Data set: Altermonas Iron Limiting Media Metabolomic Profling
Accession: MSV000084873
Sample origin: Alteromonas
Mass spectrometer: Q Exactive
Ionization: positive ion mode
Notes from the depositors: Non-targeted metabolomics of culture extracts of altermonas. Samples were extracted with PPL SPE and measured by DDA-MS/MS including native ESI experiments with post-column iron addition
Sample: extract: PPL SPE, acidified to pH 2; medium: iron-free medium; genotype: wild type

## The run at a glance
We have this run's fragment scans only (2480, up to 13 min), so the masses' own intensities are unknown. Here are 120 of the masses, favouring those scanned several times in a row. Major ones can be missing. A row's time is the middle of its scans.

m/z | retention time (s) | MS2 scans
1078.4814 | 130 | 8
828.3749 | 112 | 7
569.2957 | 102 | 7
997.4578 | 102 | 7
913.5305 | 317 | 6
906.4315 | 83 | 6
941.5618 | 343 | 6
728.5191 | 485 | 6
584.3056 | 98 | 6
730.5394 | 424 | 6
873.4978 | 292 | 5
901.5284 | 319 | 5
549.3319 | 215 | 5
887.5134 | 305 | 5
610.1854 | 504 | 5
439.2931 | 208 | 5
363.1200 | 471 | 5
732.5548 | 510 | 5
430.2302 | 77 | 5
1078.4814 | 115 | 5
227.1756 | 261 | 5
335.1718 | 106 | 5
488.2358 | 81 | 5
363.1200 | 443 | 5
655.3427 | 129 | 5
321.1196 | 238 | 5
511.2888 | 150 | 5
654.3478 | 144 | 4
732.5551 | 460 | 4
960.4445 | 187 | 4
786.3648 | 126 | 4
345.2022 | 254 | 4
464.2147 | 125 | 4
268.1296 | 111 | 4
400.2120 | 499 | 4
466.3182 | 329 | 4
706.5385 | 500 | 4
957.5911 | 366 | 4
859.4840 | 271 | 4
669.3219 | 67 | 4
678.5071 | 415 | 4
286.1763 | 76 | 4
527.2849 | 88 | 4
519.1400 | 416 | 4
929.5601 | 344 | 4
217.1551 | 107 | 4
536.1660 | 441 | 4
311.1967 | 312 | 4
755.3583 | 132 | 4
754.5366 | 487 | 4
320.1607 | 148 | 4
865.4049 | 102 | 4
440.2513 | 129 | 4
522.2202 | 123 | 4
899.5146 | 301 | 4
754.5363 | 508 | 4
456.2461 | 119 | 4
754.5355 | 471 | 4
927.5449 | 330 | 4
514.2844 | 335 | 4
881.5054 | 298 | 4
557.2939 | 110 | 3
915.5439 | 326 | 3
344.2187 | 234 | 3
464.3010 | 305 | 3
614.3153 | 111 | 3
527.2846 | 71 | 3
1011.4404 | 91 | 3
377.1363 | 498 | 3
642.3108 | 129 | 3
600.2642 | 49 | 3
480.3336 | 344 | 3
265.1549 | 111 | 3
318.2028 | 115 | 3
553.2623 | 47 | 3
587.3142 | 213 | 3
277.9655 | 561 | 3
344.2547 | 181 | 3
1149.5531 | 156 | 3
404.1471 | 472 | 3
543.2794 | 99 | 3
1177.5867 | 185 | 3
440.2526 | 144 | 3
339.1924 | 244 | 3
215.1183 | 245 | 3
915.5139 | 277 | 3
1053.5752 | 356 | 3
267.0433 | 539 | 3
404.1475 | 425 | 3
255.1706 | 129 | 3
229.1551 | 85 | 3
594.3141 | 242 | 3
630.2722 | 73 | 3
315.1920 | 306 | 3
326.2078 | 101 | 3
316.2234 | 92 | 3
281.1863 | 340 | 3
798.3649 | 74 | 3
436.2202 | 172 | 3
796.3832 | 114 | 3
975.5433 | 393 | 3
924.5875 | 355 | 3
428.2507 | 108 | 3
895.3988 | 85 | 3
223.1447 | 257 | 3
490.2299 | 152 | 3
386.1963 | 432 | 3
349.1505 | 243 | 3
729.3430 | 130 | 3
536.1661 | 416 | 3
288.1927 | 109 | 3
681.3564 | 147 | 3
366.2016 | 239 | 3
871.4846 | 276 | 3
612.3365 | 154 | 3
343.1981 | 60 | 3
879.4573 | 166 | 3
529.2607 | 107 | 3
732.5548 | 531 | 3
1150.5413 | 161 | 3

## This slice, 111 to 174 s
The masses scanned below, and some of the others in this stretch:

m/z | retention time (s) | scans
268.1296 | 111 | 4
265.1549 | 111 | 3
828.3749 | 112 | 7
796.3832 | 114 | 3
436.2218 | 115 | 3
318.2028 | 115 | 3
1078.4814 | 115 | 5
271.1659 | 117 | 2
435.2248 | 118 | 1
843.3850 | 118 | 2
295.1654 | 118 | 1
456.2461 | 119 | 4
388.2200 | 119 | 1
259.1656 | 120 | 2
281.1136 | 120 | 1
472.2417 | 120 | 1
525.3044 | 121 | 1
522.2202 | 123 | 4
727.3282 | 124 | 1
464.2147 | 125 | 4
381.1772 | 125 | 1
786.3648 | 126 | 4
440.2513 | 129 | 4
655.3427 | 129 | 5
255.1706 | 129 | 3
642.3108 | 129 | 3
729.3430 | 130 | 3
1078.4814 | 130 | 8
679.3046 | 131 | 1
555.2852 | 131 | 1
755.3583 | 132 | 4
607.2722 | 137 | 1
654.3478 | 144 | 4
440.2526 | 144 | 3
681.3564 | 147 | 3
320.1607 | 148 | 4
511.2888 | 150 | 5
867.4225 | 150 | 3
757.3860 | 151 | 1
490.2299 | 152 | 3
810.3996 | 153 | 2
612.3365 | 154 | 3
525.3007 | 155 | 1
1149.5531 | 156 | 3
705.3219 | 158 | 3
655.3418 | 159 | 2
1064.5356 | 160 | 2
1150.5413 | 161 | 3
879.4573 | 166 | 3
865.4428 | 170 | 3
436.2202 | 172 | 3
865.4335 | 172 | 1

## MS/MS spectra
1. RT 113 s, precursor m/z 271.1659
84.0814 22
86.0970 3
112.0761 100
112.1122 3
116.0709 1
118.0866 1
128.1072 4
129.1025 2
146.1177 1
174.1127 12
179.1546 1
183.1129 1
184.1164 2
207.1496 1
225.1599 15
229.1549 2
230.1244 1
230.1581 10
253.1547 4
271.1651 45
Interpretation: Likely formula C13H22N2O4 ([M+H]+, ion C13H23N2O4+). Confidence 0.95. Likely class: Carboxylic acids and derivatives.
Annotated peaks:
  84.0814 C5H10N+
  112.0761 C6H10NO+
  174.1127 C8H16NO3+
  225.1599 C12H21N2O2+
  271.1651 C13H23N2O4+ (precursor)

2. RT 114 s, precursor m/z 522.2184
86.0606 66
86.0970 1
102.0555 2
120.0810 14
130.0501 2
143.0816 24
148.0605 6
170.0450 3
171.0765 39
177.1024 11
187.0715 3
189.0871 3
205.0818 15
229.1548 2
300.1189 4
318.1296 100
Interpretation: Likely formula C23H31N5O9 ([M+H]+, ion C23H32N5O9+). Confidence 0.99. Likely class: Carboxylic acids and derivatives.
Annotated peaks:
  86.0606 C4H8NO+
  120.0810 C8H10N+
  143.0816 C6H11N2O2+
  148.0605 C5H10NO4+
  171.0765 C7H11N2O3+
  177.1024 C10H13N2O+
  205.0818 C7H13N2O5+
  318.1296 C12H20N3O7+
Chance of each structure for C23H31N5O9 [M+H]+:
  NCC(=O)NC(Cc1ccccc1)C(=O)N1CC(O)CC1C(=O)NCC(=O)NC(CCC(=O)O)C(=O)O (in silico), p=20%
  other, p=80%

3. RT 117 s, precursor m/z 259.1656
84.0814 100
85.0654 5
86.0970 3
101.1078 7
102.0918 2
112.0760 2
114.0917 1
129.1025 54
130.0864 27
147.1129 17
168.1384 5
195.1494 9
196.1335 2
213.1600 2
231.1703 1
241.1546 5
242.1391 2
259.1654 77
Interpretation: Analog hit: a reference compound | CCCC=CC(=O)NC(CCCCN)C(=O)O | [M+H]+ | delta +15.9949 | +O. 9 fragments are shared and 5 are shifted. So [M+H]+ of C12H22N2O4. Likely change: an extra oxygen (hydroxylated or oxidized form). Treat the relationship as a lead only.
Annotated peaks:
  84.0814 C5H10N+
  85.0654 C5H9O+
  86.0970 C5H12N+
  101.1078 C5H13N2+
  102.0918 C5H12NO+
  112.0760 C6H10NO+
  114.0917 C6H12NO+
  129.1025 C6H13N2O+
  130.0864 C6H12NO2+
  147.1129 C6H15N2O2+
  196.1335 C11H18NO2+
  213.1600 C11H21N2O2+
  241.1546 C12H21N2O3+
  242.1391 C12H20NO4+
  259.1654 C12H23N2O4+ (precursor)

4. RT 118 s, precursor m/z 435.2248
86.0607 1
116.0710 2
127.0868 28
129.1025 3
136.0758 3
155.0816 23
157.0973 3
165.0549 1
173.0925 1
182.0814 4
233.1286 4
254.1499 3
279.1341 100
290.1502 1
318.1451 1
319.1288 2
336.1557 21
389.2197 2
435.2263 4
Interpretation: Likely formula C21H30N4O6 ([M+H]+, ion C21H31N4O6+). Confidence 1.00. Likely class: Polypeptides.
Annotated peaks:
  127.0868 C6H11N2O+
  155.0816 C7H11N2O2+
  233.1286 C13H17N2O2+
  279.1341 C14H19N2O4+
  336.1557 C16H22N3O5+
  435.2263 C21H31N4O6+ (precursor)
Chance of each structure for C21H30N4O6 [M+H]+:
  CC(C)C(N)C(=O)NCC(=O)N1CCCC1C(=O)NC(Cc1ccc(O)cc1)C(=O)O (in silico), p=22%
  other, p=78%

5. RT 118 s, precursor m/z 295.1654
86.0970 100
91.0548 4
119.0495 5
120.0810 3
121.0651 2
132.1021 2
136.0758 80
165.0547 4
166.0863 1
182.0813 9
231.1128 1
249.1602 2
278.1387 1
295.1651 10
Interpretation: Ile-Tyr, C15H22N2O4, [M+H]+, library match (level 2). SMILES O=C(NC(Cc1ccc(O)cc1)C(=O)O)C(N)C(C)CC Stereochemistry is not determined. Class: Organic acids and derivatives > Carboxylic acids and derivatives.
Annotated peaks:
  86.0970 C5H12N+
  91.0548 C7H7+
  119.0495 C8H7O+
  120.0810 C8H10N+
  136.0758 C8H10NO+
  165.0547 C9H9O3+
  182.0813 C9H12NO3+
  295.1651 C15H23N2O4+ (precursor)

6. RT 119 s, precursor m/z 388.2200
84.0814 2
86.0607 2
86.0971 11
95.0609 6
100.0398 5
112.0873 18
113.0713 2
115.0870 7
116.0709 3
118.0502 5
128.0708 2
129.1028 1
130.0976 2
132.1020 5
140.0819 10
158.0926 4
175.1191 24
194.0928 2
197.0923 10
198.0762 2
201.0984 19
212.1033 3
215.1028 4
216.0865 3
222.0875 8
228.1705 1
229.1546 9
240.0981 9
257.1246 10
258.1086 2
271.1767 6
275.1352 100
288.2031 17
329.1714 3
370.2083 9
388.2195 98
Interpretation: Likely formula C16H29N5O6 ([M+H]+, ion C16H30N5O6+). Confidence 1.00. Likely class: Carboxylic acids and derivatives.
Annotated peaks:
  86.0971 C5H12N+
  95.0609 C5H7N2+
  100.0398 C4H6NO2+
  112.0873 C5H10N3+
  115.0870 C5H11N2O+
  118.0502 C4H8NO3+
  132.1020 C6H14NO2+
  140.0819 C6H10N3O+
  175.1191 C6H15N4O2+
  197.0923 C9H13N2O3+
  201.0984 C7H13N4O3+
  229.1546 C11H21N2O3+
  240.0981 C10H14N3O4+
  257.1246 C10H17N4O4+
  271.1767 C12H23N4O3+
  275.1352 C10H19N4O5+
  288.2031 C12H26N5O3+
  370.2083 C16H28N5O5+
  388.2195 C16H30N5O6+ (precursor)

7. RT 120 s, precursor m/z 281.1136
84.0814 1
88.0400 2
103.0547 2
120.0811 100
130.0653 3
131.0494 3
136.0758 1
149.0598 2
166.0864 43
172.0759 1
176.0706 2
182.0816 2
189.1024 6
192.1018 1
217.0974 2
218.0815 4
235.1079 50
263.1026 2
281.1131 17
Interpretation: [M+H]+ of C13H16N2O5. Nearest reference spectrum Asp-Phe, NC(CC(=O)O)C(O)=NC(Cc1ccccc1)C(=O)O; the fit is partial, so an isomer is as likely. Class: Organic acids and derivatives > Carboxylic acids and derivatives.
Annotated peaks:
  88.0400 C3H6NO2+
  103.0547 C8H7+
  120.0811 C8H10N+
  130.0653 C9H8N+
  131.0494 C9H7O+
  149.0598 C9H9O2+
  166.0864 C9H12NO2+
  172.0759 C11H10NO+
  217.0974 C12H13N2O2+
  235.1079 C12H15N2O3+
  281.1131 C13H17N2O5+ (precursor)

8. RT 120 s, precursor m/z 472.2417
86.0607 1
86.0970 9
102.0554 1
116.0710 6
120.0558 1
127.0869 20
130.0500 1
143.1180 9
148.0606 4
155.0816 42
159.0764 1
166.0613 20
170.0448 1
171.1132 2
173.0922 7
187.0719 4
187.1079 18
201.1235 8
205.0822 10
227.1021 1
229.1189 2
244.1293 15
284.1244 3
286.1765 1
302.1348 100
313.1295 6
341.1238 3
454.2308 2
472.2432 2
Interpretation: Likely formula C20H33N5O8 ([M+H]+, ion C20H34N5O8+). Confidence 0.96. Likely class: Polypeptides.
Annotated peaks:
  86.0970 C5H12N+
  116.0710 C5H10NO2+
  127.0869 C6H11N2O+
  143.1180 C7H15N2O+
  155.0816 C7H11N2O2+
  166.0613 C7H8N3O2+
  173.0922 C7H13N2O3+
  187.1079 C8H15N2O3+
  201.1235 C9H17N2O3+
  205.0822 C7H13N2O5+
  244.1293 C10H18N3O4+
  302.1348 C12H20N3O6+
  313.1295 C15H21O7+
  472.2432 C20H34N5O8+ (precursor)
Chance of each structure for C20H33N5O8 [M+H]+:
  CCC(C)C(NC(=O)CN)C(=O)N1CCCC1C(=O)NCC(=O)NC(CCC(=O)O)C(=O)O (in silico), p=5%
  CC(C)CC(NC(=O)CN)C(=O)N1CCCC1C(=O)NCC(=O)NC(CCC(=O)O)C(=O)O (in silico), p=5%
  other, p=90%

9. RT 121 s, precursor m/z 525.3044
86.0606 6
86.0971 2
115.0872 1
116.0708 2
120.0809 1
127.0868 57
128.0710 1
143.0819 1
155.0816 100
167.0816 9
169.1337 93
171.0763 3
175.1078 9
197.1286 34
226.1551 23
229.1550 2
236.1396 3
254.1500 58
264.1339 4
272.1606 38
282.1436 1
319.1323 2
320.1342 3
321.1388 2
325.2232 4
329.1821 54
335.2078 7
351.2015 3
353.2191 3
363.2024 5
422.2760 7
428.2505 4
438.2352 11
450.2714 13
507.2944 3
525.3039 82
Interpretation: Likely formula C24H40N6O7 ([M+H]+, ion C24H41N6O7+). Confidence 0.91. Likely class: Polypeptides.
Annotated peaks:
  86.0606 C4H8NO+
  127.0868 C6H11N2O+
  155.0816 C7H11N2O2+
  167.0816 C8H11N2O2+
  169.1337 C9H17N2O+
  175.1078 C7H15N2O3+
  197.1286 C10H17N2O2+
  226.1551 C11H20N3O2+
  254.1500 C12H20N3O3+
  272.1606 C12H22N3O4+
  329.1821 C14H25N4O5+
  363.2024 C18H27N4O4+
  422.2760 C21H36N5O4+
  438.2352 C20H32N5O6+
  450.2714 C22H36N5O5+
  525.3039 C24H41N6O7+ (precursor)
Chance of each structure for C24H40N6O7 [M+H]+:
  CC(C)C(NC(=O)C1CCCN1)C(=O)NCC(=O)N1CCCC1C(=O)NC(C(=O)NCC(=O)O)C(C)C (in silico), p=21%
  other, p=79%

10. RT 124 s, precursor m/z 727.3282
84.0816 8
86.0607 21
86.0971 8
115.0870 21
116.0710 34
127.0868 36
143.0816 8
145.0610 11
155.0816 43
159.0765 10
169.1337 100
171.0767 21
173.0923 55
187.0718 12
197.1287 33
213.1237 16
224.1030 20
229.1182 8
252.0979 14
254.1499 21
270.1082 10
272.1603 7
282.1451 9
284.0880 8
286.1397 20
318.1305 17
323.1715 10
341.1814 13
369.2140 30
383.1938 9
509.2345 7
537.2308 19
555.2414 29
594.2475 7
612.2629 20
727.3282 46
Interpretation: Ion C29H51N4O17+; neutral C29H50N4O17, RDBE 7; structure open.
Annotated peaks:
  84.0816 C5H10N+
  86.0607 C4H8NO+
  86.0971 C5H12N+
  115.0870 C5H11N2O+
  116.0710 C5H10NO2+
  127.0868 C6H11N2O+
  143.0816 C6H11N2O2+
  145.0610 C5H9N2O3+
  155.0816 C7H11N2O2+
  159.0765 C6H11N2O3+
  169.1337 C9H17N2O+
  171.0767 C7H11N2O3+
  173.0923 C7H13N2O3+
  187.0718 C7H11N2O4+
  197.1287 C10H17N2O2+
  213.1237 C10H17N2O3+
  224.1030 C10H14N3O3+
  229.1182 C10H17N2O4+
  252.0979 C11H14N3O4+
  254.1499 C12H20N3O3+
  270.1082 C11H16N3O5+
  272.1603 C12H22N3O4+
  282.1451 C13H20N3O4+
  284.0880 C11H14N3O6+
  286.1397 C12H20N3O5+
  318.1305 C12H20N3O7+
  509.2345 C21H37N2O12+
  537.2308 C22H37N2O13+
  555.2414 C22H39N2O14+
  612.2629 C24H42N3O15+
  727.3282 C29H51N4O17+ (precursor)

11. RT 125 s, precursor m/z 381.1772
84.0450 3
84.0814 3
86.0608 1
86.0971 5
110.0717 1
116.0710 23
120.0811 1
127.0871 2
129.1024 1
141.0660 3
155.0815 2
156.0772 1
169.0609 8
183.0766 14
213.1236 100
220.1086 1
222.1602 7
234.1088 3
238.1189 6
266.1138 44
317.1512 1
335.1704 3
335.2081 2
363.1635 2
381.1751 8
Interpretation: Likely formula C17H24N4O6 ([M+H]+, ion C17H25N4O6+). Confidence 0.98. Likely class: Polypeptides.
Annotated peaks:
  86.0971 C5H12N+
  116.0710 C5H10NO2+
  169.0609 C7H9N2O3+
  183.0766 C8H11N2O3+
  213.1236 C10H17N2O3+
  222.1602 C12H20N3O+
  238.1189 C11H16N3O3+
  266.1138 C12H16N3O4+
  381.1751 C17H25N4O6+ (precursor)
Chance of each structure for C17H24N4O6 [M+H]+:
  O=C1CCC(C(=O)NCC(=O)N2CCCC2C(=O)N2CCCC2C(=O)O)N1 (in silico), p=19%
  other, p=81%

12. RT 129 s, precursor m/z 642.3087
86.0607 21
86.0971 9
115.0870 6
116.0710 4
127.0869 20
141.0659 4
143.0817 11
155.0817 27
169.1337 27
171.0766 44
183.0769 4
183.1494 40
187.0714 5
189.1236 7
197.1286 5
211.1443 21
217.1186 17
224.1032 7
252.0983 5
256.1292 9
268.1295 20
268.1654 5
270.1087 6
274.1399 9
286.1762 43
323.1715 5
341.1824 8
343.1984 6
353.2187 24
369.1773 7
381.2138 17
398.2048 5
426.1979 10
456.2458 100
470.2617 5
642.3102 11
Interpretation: Likely formula C27H43N7O11 ([M+H]+, ion C27H44N7O11+). Confidence 0.93. Likely class: Polypeptides.
Annotated peaks:
  86.0607 C4H8NO+
  86.0971 C5H12N+
  115.0870 C5H11N2O+
  127.0869 C6H11N2O+
  143.0817 C6H11N2O2+
  155.0817 C7H11N2O2+
  169.1337 C9H17N2O+
  171.0766 C7H11N2O3+
  183.1494 C10H19N2O+
  187.0714 C7H11N2O4+
  189.1236 C8H17N2O3+
  197.1286 C10H17N2O2+
  211.1443 C11H19N2O2+
  217.1186 C9H17N2O4+
  224.1032 C10H14N3O3+
  256.1292 C11H18N3O4+
  268.1654 C13H22N3O3+
  270.1087 C11H16N3O5+
  274.1399 C11H20N3O5+
  286.1762 C13H24N3O4+
  642.3102 C27H44N7O11+ (precursor)

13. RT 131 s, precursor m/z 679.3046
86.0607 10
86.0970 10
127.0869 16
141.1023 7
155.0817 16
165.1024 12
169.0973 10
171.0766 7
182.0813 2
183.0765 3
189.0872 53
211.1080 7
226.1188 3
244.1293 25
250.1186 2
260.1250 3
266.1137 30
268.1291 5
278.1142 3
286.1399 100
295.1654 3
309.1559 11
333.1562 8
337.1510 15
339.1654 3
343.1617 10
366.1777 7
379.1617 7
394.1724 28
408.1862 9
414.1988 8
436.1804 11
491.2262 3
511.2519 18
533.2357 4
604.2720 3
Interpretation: Likely formula C29H42N8O11 ([M+H]+, ion C29H43N8O11+). This scan alone may not settle the call. Confidence 0.74.
Annotated peaks:
  86.0607 C4H8NO+
  86.0970 C5H12N+
  127.0869 C6H11N2O+
  141.1023 C7H13N2O+
  155.0817 C7H11N2O2+
  165.1024 C9H13N2O+
  169.0973 C8H13N2O2+
  171.0766 C7H11N2O3+
  189.0872 C7H13N2O4+
  211.1080 C10H15N2O3+
  244.1293 C10H18N3O4+
  266.1137 C12H16N3O4+
  268.1291 C12H18N3O4+
  286.1399 C12H20N3O5+
  533.2357 C24H33N6O8+

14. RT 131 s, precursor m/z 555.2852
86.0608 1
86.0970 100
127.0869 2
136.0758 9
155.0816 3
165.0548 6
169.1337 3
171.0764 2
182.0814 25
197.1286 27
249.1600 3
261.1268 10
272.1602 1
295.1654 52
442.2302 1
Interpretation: Composition C26H43N4O7S+; not identified further. Confidence 0.95. Likely class: Polypeptides.
Annotated peaks:
  86.0970 C5H12N+
  136.0758 C8H10NO+
  165.0548 C9H9O3+
  182.0814 C9H12NO3+
  197.1286 C10H17N2O2+
  295.1654 C15H23N2O4+

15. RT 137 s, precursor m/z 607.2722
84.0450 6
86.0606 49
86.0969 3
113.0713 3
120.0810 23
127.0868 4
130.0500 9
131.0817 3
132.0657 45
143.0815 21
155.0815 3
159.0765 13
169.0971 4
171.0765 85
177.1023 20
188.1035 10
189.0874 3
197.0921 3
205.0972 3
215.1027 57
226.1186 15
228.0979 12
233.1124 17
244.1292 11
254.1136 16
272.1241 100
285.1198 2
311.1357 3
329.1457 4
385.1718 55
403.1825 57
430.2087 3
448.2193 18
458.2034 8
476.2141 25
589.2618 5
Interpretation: Likely formula C27H38N6O10 ([M+H]+, ion C27H39N6O10+). Confidence 0.98. Likely class: Carboxylic acids and derivatives.
Annotated peaks:
  84.0450 C4H6NO+
  86.0606 C4H8NO+
  120.0810 C8H10N+
  130.0500 C5H8NO3+
  132.0657 C5H10NO3+
  143.0815 C6H11N2O2+
  159.0765 C6H11N2O3+
  171.0765 C7H11N2O3+
  177.1023 C10H13N2O+
  188.1035 C7H14N3O3+
  215.1027 C9H15N2O4+
  226.1186 C10H16N3O3+
  228.0979 C9H14N3O4+
  244.1292 C10H18N3O4+
  254.1136 C11H16N3O4+
  272.1241 C11H18N3O5+
  385.1718 C16H25N4O7+
  403.1825 C16H27N4O8+
  476.2141 C22H30N5O7+
  589.2618 C27H37N6O9+
Chance of each structure for C27H38N6O10 [M+H]+:
  CC(O)C(NC(=O)CNC(=O)C1CC(O)CN1C(=O)C(Cc1ccccc1)NC(=O)CN)C(=O)N1CC(O)CC1C(=O)O (in silico), p=18%
  other, p=82%

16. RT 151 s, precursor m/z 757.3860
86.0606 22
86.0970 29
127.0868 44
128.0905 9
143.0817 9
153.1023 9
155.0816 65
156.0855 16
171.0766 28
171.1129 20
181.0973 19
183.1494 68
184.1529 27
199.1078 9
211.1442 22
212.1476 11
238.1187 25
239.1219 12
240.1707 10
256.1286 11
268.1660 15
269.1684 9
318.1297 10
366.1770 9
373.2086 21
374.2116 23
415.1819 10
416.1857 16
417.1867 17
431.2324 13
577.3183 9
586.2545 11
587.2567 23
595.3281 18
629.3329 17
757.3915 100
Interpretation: Low-mass fragments fit 171.0766 C7H11N2O3+, 143.0817 C6H11N2O2+, 127.0868 C6H11N2O+, 86.0970 C5H12N+, 86.0606 C4H8NO+.

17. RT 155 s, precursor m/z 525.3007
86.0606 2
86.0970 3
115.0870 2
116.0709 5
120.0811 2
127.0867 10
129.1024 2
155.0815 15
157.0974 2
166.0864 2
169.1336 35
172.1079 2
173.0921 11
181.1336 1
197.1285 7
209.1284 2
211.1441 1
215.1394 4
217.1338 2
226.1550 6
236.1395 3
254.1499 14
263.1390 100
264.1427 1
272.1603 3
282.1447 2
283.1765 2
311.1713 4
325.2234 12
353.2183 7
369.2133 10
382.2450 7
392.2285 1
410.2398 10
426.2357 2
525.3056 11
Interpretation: Low-mass fragments fit 173.0921 C7H13N2O3+, 127.0867 C6H11N2O+, 116.0709 C5H10NO2+.

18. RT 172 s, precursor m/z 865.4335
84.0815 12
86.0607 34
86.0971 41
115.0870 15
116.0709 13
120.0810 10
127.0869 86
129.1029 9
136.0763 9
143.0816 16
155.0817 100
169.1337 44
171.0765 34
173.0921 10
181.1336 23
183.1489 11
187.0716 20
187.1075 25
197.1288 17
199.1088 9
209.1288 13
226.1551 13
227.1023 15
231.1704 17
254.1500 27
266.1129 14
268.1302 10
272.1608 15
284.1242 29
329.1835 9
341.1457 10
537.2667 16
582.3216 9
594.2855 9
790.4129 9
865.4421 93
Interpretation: Low-mass fragments fit 173.0921 C7H13N2O3+, 171.0765 C7H11N2O3+, 143.0816 C6H11N2O2+, 136.0763 C8H10NO+, 129.1029 C6H13N2O+, 127.0869 C6H11N2O+, 120.0810 C8H10N+, 116.0709 C5H10NO2+, 115.0870 C5H11N2O+, 86.0971 C5H12N+, 86.0607 C4H8NO+, 84.0815 C5H10N+.

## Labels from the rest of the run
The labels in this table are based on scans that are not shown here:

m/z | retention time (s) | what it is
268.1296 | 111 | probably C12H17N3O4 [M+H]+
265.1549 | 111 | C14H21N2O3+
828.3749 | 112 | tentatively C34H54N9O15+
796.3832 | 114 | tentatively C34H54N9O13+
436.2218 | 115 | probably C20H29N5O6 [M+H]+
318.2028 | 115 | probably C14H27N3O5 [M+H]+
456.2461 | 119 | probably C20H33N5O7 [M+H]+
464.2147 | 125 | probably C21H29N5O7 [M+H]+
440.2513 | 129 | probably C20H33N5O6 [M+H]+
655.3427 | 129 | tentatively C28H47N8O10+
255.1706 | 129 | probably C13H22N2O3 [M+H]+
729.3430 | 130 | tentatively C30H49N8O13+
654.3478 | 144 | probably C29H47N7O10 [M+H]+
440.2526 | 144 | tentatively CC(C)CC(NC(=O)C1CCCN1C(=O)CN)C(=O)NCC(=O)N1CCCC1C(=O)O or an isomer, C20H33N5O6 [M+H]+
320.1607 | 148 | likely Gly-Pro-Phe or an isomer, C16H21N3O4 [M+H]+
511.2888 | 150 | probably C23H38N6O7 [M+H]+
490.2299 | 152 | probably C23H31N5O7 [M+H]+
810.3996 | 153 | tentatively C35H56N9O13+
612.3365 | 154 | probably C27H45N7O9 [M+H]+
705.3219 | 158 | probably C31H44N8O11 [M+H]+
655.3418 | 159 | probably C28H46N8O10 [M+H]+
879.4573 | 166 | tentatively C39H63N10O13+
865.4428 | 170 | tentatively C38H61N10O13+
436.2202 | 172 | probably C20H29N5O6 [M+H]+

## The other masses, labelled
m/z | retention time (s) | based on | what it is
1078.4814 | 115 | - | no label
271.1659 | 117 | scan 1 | probably C13H22N2O4 [M+H]+
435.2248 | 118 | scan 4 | probably C21H30N4O6 [M+H]+
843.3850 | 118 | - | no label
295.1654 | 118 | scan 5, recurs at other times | putatively Ile-Tyr or an isomer, C15H22N2O4 [M+H]+ (perhaps background, or a peak's tail)
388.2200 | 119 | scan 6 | probably C16H29N5O6 [M+H]+
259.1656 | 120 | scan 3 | probably C12H22N2O4 [M+H]+
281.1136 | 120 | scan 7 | tentatively Asp-Phe or an isomer, C13H16N2O5 [M+H]+
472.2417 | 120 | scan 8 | probably C20H33N5O8 [M+H]+
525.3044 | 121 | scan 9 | probably C24H40N6O7 [M+H]+
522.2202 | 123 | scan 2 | probably C23H31N5O9 [M+H]+
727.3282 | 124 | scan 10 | C29H51N4O17+
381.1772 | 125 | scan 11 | probably C17H24N4O6 [M+H]+
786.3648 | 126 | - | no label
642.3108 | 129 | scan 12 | probably C27H43N7O11 [M+H]+
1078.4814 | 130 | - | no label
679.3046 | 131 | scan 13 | probably C29H42N8O11 [M+H]+
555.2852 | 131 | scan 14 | C26H43N4O7S+
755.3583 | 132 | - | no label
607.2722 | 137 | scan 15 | probably C27H38N6O10 [M+H]+
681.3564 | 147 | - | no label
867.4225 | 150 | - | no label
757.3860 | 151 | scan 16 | no label
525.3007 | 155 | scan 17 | no label
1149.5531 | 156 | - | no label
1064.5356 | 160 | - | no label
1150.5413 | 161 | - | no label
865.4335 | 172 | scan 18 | no label